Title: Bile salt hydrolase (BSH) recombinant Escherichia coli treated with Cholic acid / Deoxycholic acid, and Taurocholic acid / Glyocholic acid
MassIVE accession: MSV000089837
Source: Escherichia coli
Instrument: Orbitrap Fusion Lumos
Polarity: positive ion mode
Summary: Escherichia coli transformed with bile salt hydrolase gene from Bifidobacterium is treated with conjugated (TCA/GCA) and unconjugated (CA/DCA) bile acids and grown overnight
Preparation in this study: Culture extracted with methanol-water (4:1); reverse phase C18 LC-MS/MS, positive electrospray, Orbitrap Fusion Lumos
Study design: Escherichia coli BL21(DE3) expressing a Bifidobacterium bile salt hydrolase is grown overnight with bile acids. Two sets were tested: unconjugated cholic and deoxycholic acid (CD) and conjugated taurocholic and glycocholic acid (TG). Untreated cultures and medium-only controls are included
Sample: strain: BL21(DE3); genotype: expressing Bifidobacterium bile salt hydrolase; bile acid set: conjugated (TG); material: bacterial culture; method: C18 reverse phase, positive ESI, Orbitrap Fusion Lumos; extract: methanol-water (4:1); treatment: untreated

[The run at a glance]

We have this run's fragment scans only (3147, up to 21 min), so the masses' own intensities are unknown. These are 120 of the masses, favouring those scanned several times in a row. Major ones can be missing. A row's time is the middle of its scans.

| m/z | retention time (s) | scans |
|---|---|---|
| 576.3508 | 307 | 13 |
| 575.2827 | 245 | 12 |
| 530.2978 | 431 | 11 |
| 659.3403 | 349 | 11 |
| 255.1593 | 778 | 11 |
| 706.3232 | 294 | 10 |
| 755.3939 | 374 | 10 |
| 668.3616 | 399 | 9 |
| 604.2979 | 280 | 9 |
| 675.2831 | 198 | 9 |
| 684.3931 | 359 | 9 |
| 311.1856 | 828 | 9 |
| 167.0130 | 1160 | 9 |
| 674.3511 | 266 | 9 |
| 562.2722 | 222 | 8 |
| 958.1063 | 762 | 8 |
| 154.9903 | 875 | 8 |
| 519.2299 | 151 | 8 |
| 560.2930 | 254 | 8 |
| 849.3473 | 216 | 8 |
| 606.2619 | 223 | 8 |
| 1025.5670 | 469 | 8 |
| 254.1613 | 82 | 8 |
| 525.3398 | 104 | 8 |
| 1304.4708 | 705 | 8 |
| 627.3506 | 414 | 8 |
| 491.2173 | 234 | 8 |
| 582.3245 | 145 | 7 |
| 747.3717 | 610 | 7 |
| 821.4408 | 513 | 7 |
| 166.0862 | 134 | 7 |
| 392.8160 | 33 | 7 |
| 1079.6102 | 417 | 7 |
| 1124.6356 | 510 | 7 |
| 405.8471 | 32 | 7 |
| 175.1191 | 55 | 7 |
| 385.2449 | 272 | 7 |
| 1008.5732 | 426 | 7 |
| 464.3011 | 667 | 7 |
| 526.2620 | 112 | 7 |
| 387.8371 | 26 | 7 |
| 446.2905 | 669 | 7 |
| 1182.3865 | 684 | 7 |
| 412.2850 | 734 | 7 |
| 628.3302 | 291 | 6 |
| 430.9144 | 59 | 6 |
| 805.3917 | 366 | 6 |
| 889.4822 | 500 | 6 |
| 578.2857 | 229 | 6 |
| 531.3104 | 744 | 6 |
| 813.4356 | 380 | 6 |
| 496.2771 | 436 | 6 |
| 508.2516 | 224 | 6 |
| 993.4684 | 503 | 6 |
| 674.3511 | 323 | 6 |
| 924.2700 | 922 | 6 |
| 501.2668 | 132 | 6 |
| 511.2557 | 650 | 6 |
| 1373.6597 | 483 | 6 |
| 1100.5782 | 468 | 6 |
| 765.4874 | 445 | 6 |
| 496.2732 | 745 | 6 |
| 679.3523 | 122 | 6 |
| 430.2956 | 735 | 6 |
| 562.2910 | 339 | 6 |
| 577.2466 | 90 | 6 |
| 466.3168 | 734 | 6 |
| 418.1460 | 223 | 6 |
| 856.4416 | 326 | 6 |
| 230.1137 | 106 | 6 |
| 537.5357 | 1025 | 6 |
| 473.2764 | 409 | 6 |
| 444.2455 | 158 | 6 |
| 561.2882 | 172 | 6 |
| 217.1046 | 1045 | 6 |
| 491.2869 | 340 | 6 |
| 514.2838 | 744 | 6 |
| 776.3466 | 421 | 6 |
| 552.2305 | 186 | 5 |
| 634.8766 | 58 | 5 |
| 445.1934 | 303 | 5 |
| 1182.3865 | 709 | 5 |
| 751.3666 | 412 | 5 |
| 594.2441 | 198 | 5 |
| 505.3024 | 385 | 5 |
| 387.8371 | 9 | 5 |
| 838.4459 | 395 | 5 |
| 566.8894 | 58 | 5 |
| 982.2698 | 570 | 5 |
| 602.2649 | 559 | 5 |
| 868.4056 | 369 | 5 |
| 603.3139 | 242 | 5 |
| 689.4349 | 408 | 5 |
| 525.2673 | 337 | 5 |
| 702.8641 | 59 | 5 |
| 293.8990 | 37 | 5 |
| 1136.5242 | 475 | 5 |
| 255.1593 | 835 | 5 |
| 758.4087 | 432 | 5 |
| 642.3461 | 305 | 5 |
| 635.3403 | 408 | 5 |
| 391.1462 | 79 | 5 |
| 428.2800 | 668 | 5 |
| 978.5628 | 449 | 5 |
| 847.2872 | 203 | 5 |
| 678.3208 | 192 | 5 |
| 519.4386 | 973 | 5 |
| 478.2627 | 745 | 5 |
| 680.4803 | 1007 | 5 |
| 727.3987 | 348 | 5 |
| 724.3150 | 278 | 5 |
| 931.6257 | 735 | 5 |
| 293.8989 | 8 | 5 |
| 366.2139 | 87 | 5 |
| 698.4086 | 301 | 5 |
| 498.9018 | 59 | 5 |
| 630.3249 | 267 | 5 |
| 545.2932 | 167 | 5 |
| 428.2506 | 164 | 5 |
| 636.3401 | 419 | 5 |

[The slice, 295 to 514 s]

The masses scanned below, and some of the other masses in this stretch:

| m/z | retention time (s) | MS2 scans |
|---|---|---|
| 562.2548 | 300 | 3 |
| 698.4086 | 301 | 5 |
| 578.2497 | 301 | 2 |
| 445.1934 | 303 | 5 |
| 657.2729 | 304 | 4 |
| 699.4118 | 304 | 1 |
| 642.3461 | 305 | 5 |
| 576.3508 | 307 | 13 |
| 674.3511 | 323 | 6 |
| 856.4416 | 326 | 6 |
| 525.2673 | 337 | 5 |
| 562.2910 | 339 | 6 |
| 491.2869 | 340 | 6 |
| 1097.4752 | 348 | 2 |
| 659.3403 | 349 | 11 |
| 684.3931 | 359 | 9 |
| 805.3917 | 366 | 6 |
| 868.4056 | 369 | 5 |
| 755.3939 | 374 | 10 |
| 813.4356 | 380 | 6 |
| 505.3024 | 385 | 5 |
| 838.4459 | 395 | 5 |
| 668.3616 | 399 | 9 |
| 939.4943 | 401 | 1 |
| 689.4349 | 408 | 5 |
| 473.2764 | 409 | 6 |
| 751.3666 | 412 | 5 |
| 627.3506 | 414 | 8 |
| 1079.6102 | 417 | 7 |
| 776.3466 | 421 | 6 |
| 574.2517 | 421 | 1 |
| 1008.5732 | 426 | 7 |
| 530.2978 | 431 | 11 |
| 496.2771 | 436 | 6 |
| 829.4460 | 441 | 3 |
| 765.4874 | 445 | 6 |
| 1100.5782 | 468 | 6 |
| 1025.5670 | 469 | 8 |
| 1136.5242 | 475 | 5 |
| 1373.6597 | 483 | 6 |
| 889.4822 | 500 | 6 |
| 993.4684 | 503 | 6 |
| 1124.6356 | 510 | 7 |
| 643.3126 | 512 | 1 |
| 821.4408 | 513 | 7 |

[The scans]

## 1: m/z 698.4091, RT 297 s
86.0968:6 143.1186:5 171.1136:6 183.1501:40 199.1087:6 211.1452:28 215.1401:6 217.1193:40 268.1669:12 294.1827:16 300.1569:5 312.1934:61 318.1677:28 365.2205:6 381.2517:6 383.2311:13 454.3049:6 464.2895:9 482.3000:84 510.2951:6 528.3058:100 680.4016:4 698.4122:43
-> Ion C32H56N7O10+, likely [M+H]+ of C32H55N7O10; structure open. Confidence 0.97. Class: Polypeptides.
Peak assignments:
- m/z 698.4122 C32H56N7O10+ precursor
- m/z 528.3058 C29H42N3O6+
- m/z 510.2951 C29H40N3O5+
- m/z 383.2311 C21H29N5O2+•
- m/z 318.1677 C14H20N7O2+
- m/z 312.1934 C16H22N7+
- m/z 300.1569 C14H18N7O+
- m/z 268.1669 C15H24O4+•
- m/z 217.1193 C10H13N6+
- m/z 171.1136 C8H15N2O2+
- m/z 143.1186 C7H15N2O+
- m/z 86.0968 C5H12N+

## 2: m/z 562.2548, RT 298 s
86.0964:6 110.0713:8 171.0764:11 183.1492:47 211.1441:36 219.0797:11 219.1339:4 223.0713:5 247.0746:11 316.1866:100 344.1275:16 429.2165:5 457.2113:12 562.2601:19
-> Ion C23H40N5O9S+, likely [M+H]+ of C23H39N5O9S; structure open. Confidence 0.99. Class: Polypeptides.
Peak assignments:
- m/z 562.2601 C23H40N5O9S+ precursor
- m/z 457.2113 C20H33N4O6S+
- m/z 429.2165 C19H33N4O5S+
- m/z 344.1275 C14H22N3O5S+
- m/z 316.1866 C14H26N3O5+
- m/z 223.0713 C10H11N2O4+
- m/z 219.1339 C9H19N2O4+
- m/z 211.1441 C11H19N2O2+
- m/z 183.1492 C10H19N2O+
- m/z 171.0764 C7H11N2O3+
- m/z 110.0713 C5H8N3+
- m/z 86.0964 C5H12N+
Ranked candidates for C23H39N5O9S [M+H]+:
- CCC(C)C(NC(=O)C1CCCN1C(=O)C(CCSC)NC(=O)C(N)CC(=O)O)C(=O)NC(CO)C(=O)O (in silico): 11%
- CSCCC(NC(=O)C(N)CC(=O)O)C(=O)N1CCCC1C(=O)NC(CC(C)C)C(=O)NC(CO)C(=O)O (in silico): 6%
- none of these: 83%

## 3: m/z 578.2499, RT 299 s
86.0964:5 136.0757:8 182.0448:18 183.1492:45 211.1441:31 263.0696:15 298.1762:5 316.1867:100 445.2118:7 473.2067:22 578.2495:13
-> Ion C23H40N5O10S+, likely [M+H]+ of C23H39N5O10S; structure open. Confidence 1.00. Class: Polypeptides.
Peak assignments:
- m/z 578.2495 C23H40N5O10S+ precursor
- m/z 473.2067 C20H33N4O7S+
- m/z 445.2118 C19H33N4O6S+
- m/z 316.1867 C14H26N3O5+
- m/z 298.1762 C14H24N3O4+
- m/z 211.1441 C11H19N2O2+
- m/z 183.1492 C10H19N2O+
- m/z 182.0448 C8H8NO4+
- m/z 136.0757 C8H10NO+
- m/z 86.0964 C5H12N+
Ranked candidates for C23H39N5O10S [M+H]+:
- CCC(C)C(NC(=O)C1CCCN1C(=O)C(CCS(C)=O)NC(=O)C(N)CC(=O)O)C(=O)NC(CO)C(=O)O (in silico): 17%
- CC(C)CC(NC(=O)C1CCCN1C(=O)C(CCS(C)=O)NC(=O)C(N)CC(=O)O)C(=O)NC(CO)C(=O)O (in silico): 3%
- none of these: 80%

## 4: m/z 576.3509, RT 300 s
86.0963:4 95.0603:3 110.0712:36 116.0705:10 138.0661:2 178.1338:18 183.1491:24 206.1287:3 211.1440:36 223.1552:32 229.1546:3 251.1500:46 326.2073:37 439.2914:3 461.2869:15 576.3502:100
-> Ion C28H46N7O6+, likely [M+H]+ of C28H45N7O6; structure open. Confidence 0.98. Class: Polypeptides.
Peak assignments:
- m/z 576.3502 C28H46N7O6+ precursor
- m/z 461.2869 C23H37N6O4+
- m/z 439.2914 C22H39N4O5+
- m/z 326.2073 C16H28N3O4+
- m/z 251.1500 C12H19N4O2+
- m/z 229.1546 C11H21N2O3+
- m/z 223.1552 C11H19N4O+
- m/z 211.1440 C11H19N2O2+
- m/z 206.1287 C11H16N3O+
- m/z 183.1491 C10H19N2O+
- m/z 178.1338 C10H16N3+
- m/z 138.0661 C6H8N3O+
- m/z 116.0705 C5H10NO2+
- m/z 110.0712 C5H8N3+
- m/z 95.0603 C5H7N2+
- m/z 86.0963 C5H12N+
Ranked candidates for C28H45N7O6 [M+H]+:
- CC(C)CC(NC(=O)C1CCCN1C(=O)C(CC(C)C)NC(=O)C(N)Cc1cnc[nH]1)C(=O)N1CCCC1C(=O)O: 13%
- CCC(C)C(NC(=O)C1CCCN1C(=O)C(NC(=O)C(N)Cc1cnc[nH]1)C(C)CC)C(=O)N1CCCC1C(=O)O (in silico): 4%
- CCC(C)C(NC(=O)C(N)Cc1cnc[nH]1)C(=O)N1CCCC1C(=O)NC(CC(C)C)C(=O)N1CCCC1C(=O)O (in silico): 3%
- none of these: 80%

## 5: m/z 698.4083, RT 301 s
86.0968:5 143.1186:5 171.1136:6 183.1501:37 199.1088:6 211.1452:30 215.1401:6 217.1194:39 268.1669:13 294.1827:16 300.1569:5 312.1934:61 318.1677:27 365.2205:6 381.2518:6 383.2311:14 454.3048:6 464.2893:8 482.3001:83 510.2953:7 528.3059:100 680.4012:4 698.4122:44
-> Ion C32H56N7O10+, likely [M+H]+ of C32H55N7O10; structure open. Confidence 0.97. Class: Polypeptides.
Peak assignments:
- m/z 698.4122 C32H56N7O10+ precursor
- m/z 528.3059 C29H42N3O6+
- m/z 510.2953 C29H40N3O5+
- m/z 383.2311 C21H29N5O2+•
- m/z 318.1677 C14H20N7O2+
- m/z 312.1934 C16H22N7+
- m/z 300.1569 C14H18N7O+
- m/z 268.1669 C15H24O4+•
- m/z 217.1194 C10H13N6+
- m/z 171.1136 C8H15N2O2+
- m/z 143.1186 C7H15N2O+
- m/z 86.0968 C5H12N+

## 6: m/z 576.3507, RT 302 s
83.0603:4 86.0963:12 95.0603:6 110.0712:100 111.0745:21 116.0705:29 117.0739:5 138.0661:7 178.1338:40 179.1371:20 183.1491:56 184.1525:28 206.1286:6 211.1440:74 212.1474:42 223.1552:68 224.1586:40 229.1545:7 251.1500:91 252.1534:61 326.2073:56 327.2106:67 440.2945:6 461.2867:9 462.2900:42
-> Ion C28H46N7O6+, likely [M+H]+ of C28H45N7O6; structure open. Confidence 0.98. Class: Polypeptides.
Peak assignments:
- m/z 461.2867 C23H37N6O4+
- m/z 326.2073 C16H28N3O4+
- m/z 251.1500 C12H19N4O2+
- m/z 229.1545 C11H21N2O3+
- m/z 223.1552 C11H19N4O+
- m/z 211.1440 C11H19N2O2+
- m/z 206.1286 C11H16N3O+
- m/z 183.1491 C10H19N2O+
- m/z 178.1338 C10H16N3+
- m/z 138.0661 C6H8N3O+
- m/z 116.0705 C5H10NO2+
- m/z 110.0712 C5H8N3+
- m/z 95.0603 C5H7N2+
- m/z 86.0963 C5H12N+
- m/z 83.0603 C4H7N2+
Ranked candidates for C28H45N7O6 [M+H]+:
- CC(C)CC(NC(=O)C1CCCN1C(=O)C(CC(C)C)NC(=O)C(N)Cc1cnc[nH]1)C(=O)N1CCCC1C(=O)O: 13%
- CCC(C)C(NC(=O)C1CCCN1C(=O)C(NC(=O)C(N)Cc1cnc[nH]1)C(C)CC)C(=O)N1CCCC1C(=O)O (in silico): 4%
- CCC(C)C(NC(=O)C(N)Cc1cnc[nH]1)C(=O)N1CCCC1C(=O)NC(CC(C)C)C(=O)N1CCCC1C(=O)O (in silico): 3%
- none of these: 80%

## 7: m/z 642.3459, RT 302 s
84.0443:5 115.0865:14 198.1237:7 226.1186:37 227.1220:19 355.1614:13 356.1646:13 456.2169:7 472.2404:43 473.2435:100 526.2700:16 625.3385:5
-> Ion C28H48N7O10+, likely [M+H]+ of C28H47N7O10; structure open. Confidence 0.93.
Peak assignments:
- m/z 472.2404 C20H34N5O8+
- m/z 355.1614 C15H23N4O6+
- m/z 226.1186 C10H16N3O3+
- m/z 198.1237 C9H16N3O2+
- m/z 115.0865 C5H11N2O+
- m/z 84.0443 C4H6NO+

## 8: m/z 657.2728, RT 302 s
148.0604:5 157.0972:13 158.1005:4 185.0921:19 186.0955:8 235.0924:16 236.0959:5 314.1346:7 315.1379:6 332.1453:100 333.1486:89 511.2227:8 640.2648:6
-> Ion C27H41N6O13+, likely [M+H]+ of C27H40N6O13; structure open. Confidence 0.93. Class: Peptidomimetics.
Peak assignments:
- m/z 511.2227 C19H35N4O12+
- m/z 333.1486 C22H21O3+
- m/z 332.1453 C13H22N3O7+
- m/z 315.1379 C22H19O2+
- m/z 314.1346 C13H20N3O6+
- m/z 235.0924 C8H15N2O6+
- m/z 185.0921 C8H13N2O3+
- m/z 157.0972 C7H13N2O2+
Ranked candidates for C27H40N6O13 [M+H]+:
- CC(C)C(NC(=O)C(CC(=O)O)NC(=O)C1CCC(=O)N1)C(=O)N1CCCC1C(=O)NC(CO)C(=O)NC(CCC(=O)O)C(=O)O (in silico): 22%
- none of these: 78%

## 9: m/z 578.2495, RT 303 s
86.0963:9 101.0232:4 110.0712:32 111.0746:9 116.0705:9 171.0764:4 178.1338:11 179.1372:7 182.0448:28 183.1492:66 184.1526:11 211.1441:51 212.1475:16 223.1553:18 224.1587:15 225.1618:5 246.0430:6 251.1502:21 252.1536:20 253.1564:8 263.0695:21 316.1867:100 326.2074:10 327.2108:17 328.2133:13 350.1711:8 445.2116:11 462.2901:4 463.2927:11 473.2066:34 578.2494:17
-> Ion C23H40N5O10S+, likely [M+H]+ of C23H39N5O10S; structure open. Confidence 0.98. Class: Polypeptides.
Peak assignments:
- m/z 578.2494 C23H40N5O10S+ precursor
- m/z 473.2066 C20H33N4O7S+
- m/z 445.2116 C19H33N4O6S+
- m/z 350.1711 C17H24N3O5+
- m/z 328.2133 C18H26N5O+
- m/z 326.2074 C16H28N3O4+
- m/z 316.1867 C14H26N3O5+
- m/z 252.1536 C13H22N3S+
- m/z 251.1502 C12H19N4O2+
- m/z 246.0430 C9H12NO5S+
- m/z 223.1553 C11H19N4O+
- m/z 211.1441 C11H19N2O2+
- m/z 183.1492 C10H19N2O+
- m/z 182.0448 C8H8NO4+
- m/z 178.1338 C10H16N3+
- m/z 171.0764 C7H11N2O3+
- m/z 116.0705 C5H10NO2+
- m/z 110.0712 C5H8N3+
- m/z 101.0232 C4H5O3+
- m/z 86.0963 C5H12N+

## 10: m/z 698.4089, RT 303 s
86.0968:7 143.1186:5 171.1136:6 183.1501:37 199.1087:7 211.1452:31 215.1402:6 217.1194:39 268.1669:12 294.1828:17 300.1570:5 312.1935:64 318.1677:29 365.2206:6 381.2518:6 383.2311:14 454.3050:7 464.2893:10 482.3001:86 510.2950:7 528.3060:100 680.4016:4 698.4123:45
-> Ion C32H56N7O10+, likely [M+H]+ of C32H55N7O10; structure open. Confidence 0.97. Class: Polypeptides.
Peak assignments:
- m/z 698.4123 C32H56N7O10+ precursor
- m/z 528.3060 C29H42N3O6+
- m/z 510.2950 C29H40N3O5+
- m/z 383.2311 C21H29N5O2+•
- m/z 318.1677 C14H20N7O2+
- m/z 312.1935 C16H22N7+
- m/z 300.1570 C14H18N7O+
- m/z 268.1669 C15H24O4+•
- m/z 217.1194 C10H13N6+
- m/z 171.1136 C8H15N2O2+
- m/z 143.1186 C7H15N2O+
- m/z 86.0968 C5H12N+

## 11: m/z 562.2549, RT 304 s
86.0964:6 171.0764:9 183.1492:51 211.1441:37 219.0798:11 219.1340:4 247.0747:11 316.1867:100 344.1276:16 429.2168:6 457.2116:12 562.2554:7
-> Ion C23H40N5O9S+, likely [M+H]+ of C23H39N5O9S; structure open. Confidence 1.00. Class: Polypeptides.
Peak assignments:
- m/z 562.2554 C23H40N5O9S+ precursor
- m/z 457.2116 C20H33N4O6S+
- m/z 429.2168 C19H33N4O5S+
- m/z 344.1276 C14H22N3O5S+
- m/z 316.1867 C14H26N3O5+
- m/z 219.1340 C9H19N2O4+
- m/z 211.1441 C11H19N2O2+
- m/z 183.1492 C10H19N2O+
- m/z 171.0764 C7H11N2O3+
- m/z 86.0964 C5H12N+
Ranked candidates for C23H39N5O9S [M+H]+:
- CCC(C)C(NC(=O)C1CCCN1C(=O)C(CCSC)NC(=O)C(N)CC(=O)O)C(=O)NC(CO)C(=O)O (in silico): 11%
- CSCCC(NC(=O)C(N)CC(=O)O)C(=O)N1CCCC1C(=O)NC(CC(C)C)C(=O)NC(CO)C(=O)O (in silico): 6%
- none of these: 83%

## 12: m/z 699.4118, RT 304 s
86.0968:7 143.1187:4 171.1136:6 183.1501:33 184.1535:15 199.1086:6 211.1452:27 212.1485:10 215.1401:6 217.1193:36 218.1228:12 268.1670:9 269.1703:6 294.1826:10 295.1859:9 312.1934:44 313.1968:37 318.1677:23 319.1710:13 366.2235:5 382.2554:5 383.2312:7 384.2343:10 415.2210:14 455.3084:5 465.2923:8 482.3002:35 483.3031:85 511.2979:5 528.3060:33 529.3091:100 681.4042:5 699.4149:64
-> Ion C32H56N7O10+, likely [M+H]+ of C32H55N7O10; structure open. The selected precursor is its M+1 isotope peak. Confidence 0.89.

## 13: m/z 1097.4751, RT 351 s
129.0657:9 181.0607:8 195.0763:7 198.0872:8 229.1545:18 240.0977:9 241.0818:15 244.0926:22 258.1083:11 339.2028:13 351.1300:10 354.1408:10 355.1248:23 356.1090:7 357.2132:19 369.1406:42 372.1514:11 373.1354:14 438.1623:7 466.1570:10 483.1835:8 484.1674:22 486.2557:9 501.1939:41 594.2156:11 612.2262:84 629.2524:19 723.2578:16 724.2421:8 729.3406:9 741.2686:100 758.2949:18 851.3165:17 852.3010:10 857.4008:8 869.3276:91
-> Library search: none. No formula scored well. Small ions: 129.0657 C5H9N2O2+.

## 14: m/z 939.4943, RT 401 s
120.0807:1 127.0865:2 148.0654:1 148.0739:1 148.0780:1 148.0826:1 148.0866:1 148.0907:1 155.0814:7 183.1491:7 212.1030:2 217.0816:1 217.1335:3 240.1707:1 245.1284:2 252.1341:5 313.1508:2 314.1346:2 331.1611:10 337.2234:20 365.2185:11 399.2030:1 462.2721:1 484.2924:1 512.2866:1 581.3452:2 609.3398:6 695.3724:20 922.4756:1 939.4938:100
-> Ion C45H67N10O12+, likely [M+H]+ of C45H66N10O12; structure open. Confidence 0.89.
Peak assignments:
- m/z 939.4938 C45H67N10O12+ precursor
- m/z 337.2234 C17H29N4O3+
- m/z 331.1611 C13H23N4O6+
- m/z 314.1346 C13H20N3O6+
- m/z 252.1341 C12H18N3O3+
- m/z 245.1284 C14H17N2O2+
- m/z 240.1707 C12H22N3O2+
- m/z 217.1335 C13H17N2O+
- m/z 217.0816 C8H13N2O5+
- m/z 212.1030 C9H14N3O3+
- m/z 183.1491 C10H19N2O+
- m/z 155.0814 C7H11N2O2+
- m/z 127.0865 C6H11N2O+
- m/z 120.0807 C8H10N+

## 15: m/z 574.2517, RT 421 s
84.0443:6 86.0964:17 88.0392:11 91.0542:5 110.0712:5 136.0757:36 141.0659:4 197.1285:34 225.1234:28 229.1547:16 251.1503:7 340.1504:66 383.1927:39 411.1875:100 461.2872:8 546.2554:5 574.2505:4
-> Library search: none. Ranked ion formulas (unconfirmed): C27H36N5O9+, score 0.18. Small ions: 136.0757 C8H10NO+, 110.0712 C5H8N3+, 91.0542 C7H7+, 88.0392 C3H6NO2+, 86.0964 C5H12N+, 84.0443 C4H6NO+. Commonly read as 136.0757 (tyrosine immonium), 86.0964 (leucine or isoleucine immonium), though other structures fit.

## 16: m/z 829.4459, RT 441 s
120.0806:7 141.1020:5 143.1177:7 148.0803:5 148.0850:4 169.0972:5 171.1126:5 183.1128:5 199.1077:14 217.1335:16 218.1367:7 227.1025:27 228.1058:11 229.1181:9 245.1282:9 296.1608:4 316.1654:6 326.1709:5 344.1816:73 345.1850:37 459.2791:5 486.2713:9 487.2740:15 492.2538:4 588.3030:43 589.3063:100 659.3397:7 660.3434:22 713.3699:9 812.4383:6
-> Ion C40H61N8O11+, likely [M+H]+ of C40H60N8O11; structure open. Confidence 0.77.
Peak assignments:
- m/z 660.3434 C27H48N8O11+•
- m/z 659.3397 C32H47N6O9+
- m/z 588.3030 C29H42N5O8+
- m/z 492.2538 C21H38N3O10+
- m/z 486.2713 C25H36N5O5+
- m/z 459.2791 C20H43O11+
- m/z 345.1850 C24H25O2+
- m/z 326.1709 C15H24N3O5+
- m/z 316.1654 C17H22N3O3+
- m/z 245.1282 C14H17N2O2+
- m/z 229.1181 C10H17N2O4+
- m/z 227.1025 C10H15N2O4+
- m/z 217.1335 C13H17N2O+
- m/z 199.1077 C9H15N2O3+
- m/z 183.1128 C9H15N2O2+
- m/z 171.1126 C8H15N2O2+
- m/z 169.0972 C8H13N2O2+
- m/z 143.1177 C7H15N2O+
- m/z 141.1020 C7H13N2O+
- m/z 120.0806 C8H10N+

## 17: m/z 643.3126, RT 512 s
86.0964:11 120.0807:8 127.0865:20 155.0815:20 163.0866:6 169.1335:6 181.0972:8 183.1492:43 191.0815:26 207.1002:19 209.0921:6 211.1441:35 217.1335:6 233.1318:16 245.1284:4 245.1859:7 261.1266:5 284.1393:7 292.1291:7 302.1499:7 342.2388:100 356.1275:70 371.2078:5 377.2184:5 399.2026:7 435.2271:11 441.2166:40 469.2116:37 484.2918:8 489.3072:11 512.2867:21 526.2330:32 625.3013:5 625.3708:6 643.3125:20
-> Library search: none. Ranked ion formulas (unconfirmed): C36H43N4O7+, score 0.45; C28H47N6O9S+, score 0.09. Small ions: 169.1335 C9H17N2O+, 155.0815 C7H11N2O2+, 127.0865 C6H11N2O+, 120.0807 C8H10N+, 86.0964 C5H12N+.

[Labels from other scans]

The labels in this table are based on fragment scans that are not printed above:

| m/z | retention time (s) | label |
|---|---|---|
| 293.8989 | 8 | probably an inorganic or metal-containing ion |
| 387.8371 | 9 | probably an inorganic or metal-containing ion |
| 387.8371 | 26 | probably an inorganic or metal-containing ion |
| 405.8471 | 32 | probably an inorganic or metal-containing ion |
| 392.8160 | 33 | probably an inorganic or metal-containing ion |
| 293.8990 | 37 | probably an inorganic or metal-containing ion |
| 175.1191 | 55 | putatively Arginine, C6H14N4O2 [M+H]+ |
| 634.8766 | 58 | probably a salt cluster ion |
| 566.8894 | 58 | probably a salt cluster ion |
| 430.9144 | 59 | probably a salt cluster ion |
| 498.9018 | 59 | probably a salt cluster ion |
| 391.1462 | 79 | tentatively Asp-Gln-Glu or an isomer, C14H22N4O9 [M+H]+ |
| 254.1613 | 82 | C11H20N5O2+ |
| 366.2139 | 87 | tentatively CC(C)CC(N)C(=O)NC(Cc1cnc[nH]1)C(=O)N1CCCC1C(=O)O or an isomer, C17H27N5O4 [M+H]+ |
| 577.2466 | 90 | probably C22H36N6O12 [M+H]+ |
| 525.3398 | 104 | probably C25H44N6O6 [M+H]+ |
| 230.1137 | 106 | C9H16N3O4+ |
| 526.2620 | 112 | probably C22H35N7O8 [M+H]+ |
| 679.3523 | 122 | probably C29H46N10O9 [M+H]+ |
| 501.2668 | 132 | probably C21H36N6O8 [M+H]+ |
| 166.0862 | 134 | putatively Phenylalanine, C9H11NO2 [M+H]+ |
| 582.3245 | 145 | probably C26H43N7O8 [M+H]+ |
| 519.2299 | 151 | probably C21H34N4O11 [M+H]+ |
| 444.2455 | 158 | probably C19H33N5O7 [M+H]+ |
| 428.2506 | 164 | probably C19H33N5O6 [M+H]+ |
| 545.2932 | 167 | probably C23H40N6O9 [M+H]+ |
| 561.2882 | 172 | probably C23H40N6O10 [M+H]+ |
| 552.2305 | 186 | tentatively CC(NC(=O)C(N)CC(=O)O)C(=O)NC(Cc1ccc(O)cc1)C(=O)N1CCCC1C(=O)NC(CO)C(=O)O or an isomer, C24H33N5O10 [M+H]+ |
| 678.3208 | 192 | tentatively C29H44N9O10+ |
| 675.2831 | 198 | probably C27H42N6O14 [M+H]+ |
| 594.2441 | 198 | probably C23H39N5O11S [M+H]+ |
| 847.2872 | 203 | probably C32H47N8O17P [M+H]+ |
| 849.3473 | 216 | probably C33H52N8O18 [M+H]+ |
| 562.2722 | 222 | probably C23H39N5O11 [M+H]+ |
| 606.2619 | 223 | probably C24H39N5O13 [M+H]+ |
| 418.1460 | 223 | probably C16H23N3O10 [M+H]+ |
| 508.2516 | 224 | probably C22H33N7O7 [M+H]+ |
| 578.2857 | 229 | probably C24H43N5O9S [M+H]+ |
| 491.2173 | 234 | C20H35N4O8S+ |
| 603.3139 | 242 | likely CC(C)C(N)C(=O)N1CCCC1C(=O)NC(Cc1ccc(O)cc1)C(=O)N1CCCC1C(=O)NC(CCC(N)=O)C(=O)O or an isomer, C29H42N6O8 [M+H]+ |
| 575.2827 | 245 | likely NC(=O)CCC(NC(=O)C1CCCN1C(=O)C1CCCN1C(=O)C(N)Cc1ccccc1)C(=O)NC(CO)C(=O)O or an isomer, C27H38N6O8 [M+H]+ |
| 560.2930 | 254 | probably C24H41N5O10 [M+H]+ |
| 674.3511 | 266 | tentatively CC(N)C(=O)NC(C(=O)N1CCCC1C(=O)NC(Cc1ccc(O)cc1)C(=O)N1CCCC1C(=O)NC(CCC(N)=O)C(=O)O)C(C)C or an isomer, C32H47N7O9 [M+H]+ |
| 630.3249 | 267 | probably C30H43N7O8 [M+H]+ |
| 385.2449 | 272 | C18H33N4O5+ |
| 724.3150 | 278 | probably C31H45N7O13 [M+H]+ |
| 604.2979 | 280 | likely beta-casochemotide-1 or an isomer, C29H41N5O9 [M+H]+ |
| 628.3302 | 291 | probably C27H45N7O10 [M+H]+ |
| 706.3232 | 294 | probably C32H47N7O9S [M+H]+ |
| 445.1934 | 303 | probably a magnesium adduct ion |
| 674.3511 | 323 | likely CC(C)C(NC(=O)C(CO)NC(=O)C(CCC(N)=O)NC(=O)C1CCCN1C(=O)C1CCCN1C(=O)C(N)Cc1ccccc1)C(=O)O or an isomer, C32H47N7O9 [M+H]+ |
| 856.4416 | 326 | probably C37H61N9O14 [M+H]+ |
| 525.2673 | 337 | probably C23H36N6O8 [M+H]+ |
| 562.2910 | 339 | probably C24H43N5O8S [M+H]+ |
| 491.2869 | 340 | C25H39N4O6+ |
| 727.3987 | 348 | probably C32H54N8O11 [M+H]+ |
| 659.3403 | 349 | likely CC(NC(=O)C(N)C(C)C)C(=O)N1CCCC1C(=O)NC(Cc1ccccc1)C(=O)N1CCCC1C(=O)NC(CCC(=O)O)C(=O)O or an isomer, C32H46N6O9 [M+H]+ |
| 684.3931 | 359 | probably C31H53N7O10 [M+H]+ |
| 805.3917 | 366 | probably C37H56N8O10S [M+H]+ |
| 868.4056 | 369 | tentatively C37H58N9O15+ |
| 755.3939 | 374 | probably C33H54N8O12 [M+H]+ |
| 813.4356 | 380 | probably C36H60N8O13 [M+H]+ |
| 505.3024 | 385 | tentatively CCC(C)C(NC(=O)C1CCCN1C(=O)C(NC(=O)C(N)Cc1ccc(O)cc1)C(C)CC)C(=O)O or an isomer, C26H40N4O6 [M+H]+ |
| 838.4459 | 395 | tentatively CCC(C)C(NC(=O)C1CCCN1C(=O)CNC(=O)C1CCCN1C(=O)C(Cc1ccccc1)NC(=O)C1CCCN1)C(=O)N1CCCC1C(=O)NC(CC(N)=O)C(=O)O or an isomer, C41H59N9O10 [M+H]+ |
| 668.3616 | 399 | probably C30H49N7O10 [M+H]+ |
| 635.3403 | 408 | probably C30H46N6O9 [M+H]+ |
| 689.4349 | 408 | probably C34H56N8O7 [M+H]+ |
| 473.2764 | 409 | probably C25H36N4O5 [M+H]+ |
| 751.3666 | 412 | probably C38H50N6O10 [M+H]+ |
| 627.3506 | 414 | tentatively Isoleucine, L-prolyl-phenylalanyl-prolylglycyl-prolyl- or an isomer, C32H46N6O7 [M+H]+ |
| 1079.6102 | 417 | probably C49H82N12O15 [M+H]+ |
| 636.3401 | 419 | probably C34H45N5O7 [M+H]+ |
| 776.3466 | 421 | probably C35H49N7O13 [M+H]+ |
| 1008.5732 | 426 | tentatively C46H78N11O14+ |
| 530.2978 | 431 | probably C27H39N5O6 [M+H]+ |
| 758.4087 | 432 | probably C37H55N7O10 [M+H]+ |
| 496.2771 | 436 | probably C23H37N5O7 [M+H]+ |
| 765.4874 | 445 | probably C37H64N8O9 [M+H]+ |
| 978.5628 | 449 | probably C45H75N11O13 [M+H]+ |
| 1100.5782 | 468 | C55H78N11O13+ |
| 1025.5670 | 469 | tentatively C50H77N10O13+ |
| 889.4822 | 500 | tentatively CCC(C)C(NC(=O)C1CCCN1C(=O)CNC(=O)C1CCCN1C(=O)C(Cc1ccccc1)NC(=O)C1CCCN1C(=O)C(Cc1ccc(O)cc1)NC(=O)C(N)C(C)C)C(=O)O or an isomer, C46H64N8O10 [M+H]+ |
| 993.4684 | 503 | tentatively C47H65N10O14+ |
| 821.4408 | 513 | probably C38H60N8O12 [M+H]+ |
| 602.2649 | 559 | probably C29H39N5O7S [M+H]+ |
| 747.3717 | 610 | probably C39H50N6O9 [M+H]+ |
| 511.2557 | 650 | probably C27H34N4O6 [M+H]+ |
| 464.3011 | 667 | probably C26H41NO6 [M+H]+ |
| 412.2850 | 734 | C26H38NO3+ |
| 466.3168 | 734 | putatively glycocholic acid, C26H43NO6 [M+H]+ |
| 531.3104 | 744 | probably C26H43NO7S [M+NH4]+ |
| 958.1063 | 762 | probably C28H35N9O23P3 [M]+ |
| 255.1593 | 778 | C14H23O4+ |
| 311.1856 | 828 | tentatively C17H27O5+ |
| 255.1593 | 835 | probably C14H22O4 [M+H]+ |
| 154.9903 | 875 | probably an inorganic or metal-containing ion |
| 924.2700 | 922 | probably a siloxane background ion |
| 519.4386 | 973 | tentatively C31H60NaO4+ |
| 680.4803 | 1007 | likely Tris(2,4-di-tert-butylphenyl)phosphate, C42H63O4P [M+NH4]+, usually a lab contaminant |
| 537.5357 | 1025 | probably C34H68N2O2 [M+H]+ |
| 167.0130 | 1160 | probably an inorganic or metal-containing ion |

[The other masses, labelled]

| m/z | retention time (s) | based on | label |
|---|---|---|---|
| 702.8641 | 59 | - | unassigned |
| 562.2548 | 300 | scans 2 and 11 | probably C23H39N5O9S [M+H]+ |
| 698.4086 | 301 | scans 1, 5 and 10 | probably C32H55N7O10 [M+H]+ |
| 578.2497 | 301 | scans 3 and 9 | probably C23H39N5O10S [M+H]+ |
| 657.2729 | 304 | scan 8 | probably C27H40N6O13 [M+H]+ |
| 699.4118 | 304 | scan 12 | perhaps an isotope peak of C32H56N7O10+ |
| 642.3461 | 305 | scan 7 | probably C28H47N7O10 [M+H]+ |
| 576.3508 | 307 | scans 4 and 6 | probably C28H45N7O6 [M+H]+ |
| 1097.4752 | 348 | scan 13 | unassigned |
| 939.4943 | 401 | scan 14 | probably C45H66N10O12 [M+H]+ |
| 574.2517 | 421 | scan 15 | unassigned |
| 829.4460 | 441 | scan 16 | probably C40H60N8O11 [M+H]+ |
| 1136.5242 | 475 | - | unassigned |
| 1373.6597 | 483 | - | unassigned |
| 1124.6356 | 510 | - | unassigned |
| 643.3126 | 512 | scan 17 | unassigned |
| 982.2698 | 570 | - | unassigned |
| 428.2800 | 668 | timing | probably [M+H-2H2O]+ of the molecule that gives 464.3011 (C26H41NO6) |
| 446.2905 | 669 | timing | probably [M+H-H2O]+ of the molecule that gives 464.3011 (C26H41NO6) |
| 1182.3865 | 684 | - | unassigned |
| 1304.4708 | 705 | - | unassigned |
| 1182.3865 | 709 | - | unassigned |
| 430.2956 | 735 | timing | probably [M+H-2H2O]+ of the molecule that gives 466.3168 (putatively glycocholic acid) |
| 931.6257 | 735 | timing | probably [2M+H]+ of the molecule that gives 466.3168 (putatively glycocholic acid) |
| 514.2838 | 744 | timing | probably [M+H]+ of the molecule that gives 531.3104 (C26H43NO7S) |
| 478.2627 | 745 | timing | probably [M+H-2H2O]+ of the molecule that gives 531.3104 (C26H43NO7S) |
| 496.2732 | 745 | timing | probably [M+H-H2O]+ of the molecule that gives 531.3104 (C26H43NO7S) |
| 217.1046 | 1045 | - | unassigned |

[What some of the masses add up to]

- At 667 s, 3 masses probably come from one molecule, C26H41NO6: 464.3011 [M+H]+, 446.2905 [M+H-H2O]+ and 428.2800 [M+H-2H2O]+.
- At 734 s, 3 masses probably come from one molecule, putatively glycocholic acid (C26H43NO6): 466.3168 [M+H]+, 430.2956 [M+H-2H2O]+ and 931.6257 [2M+H]+.
- At 744 s, 4 masses probably come from one molecule, C26H43NO7S: 531.3104 [M+NH4]+, 514.2838 [M+H]+, 496.2732 [M+H-H2O]+ and 478.2627 [M+H-2H2O]+.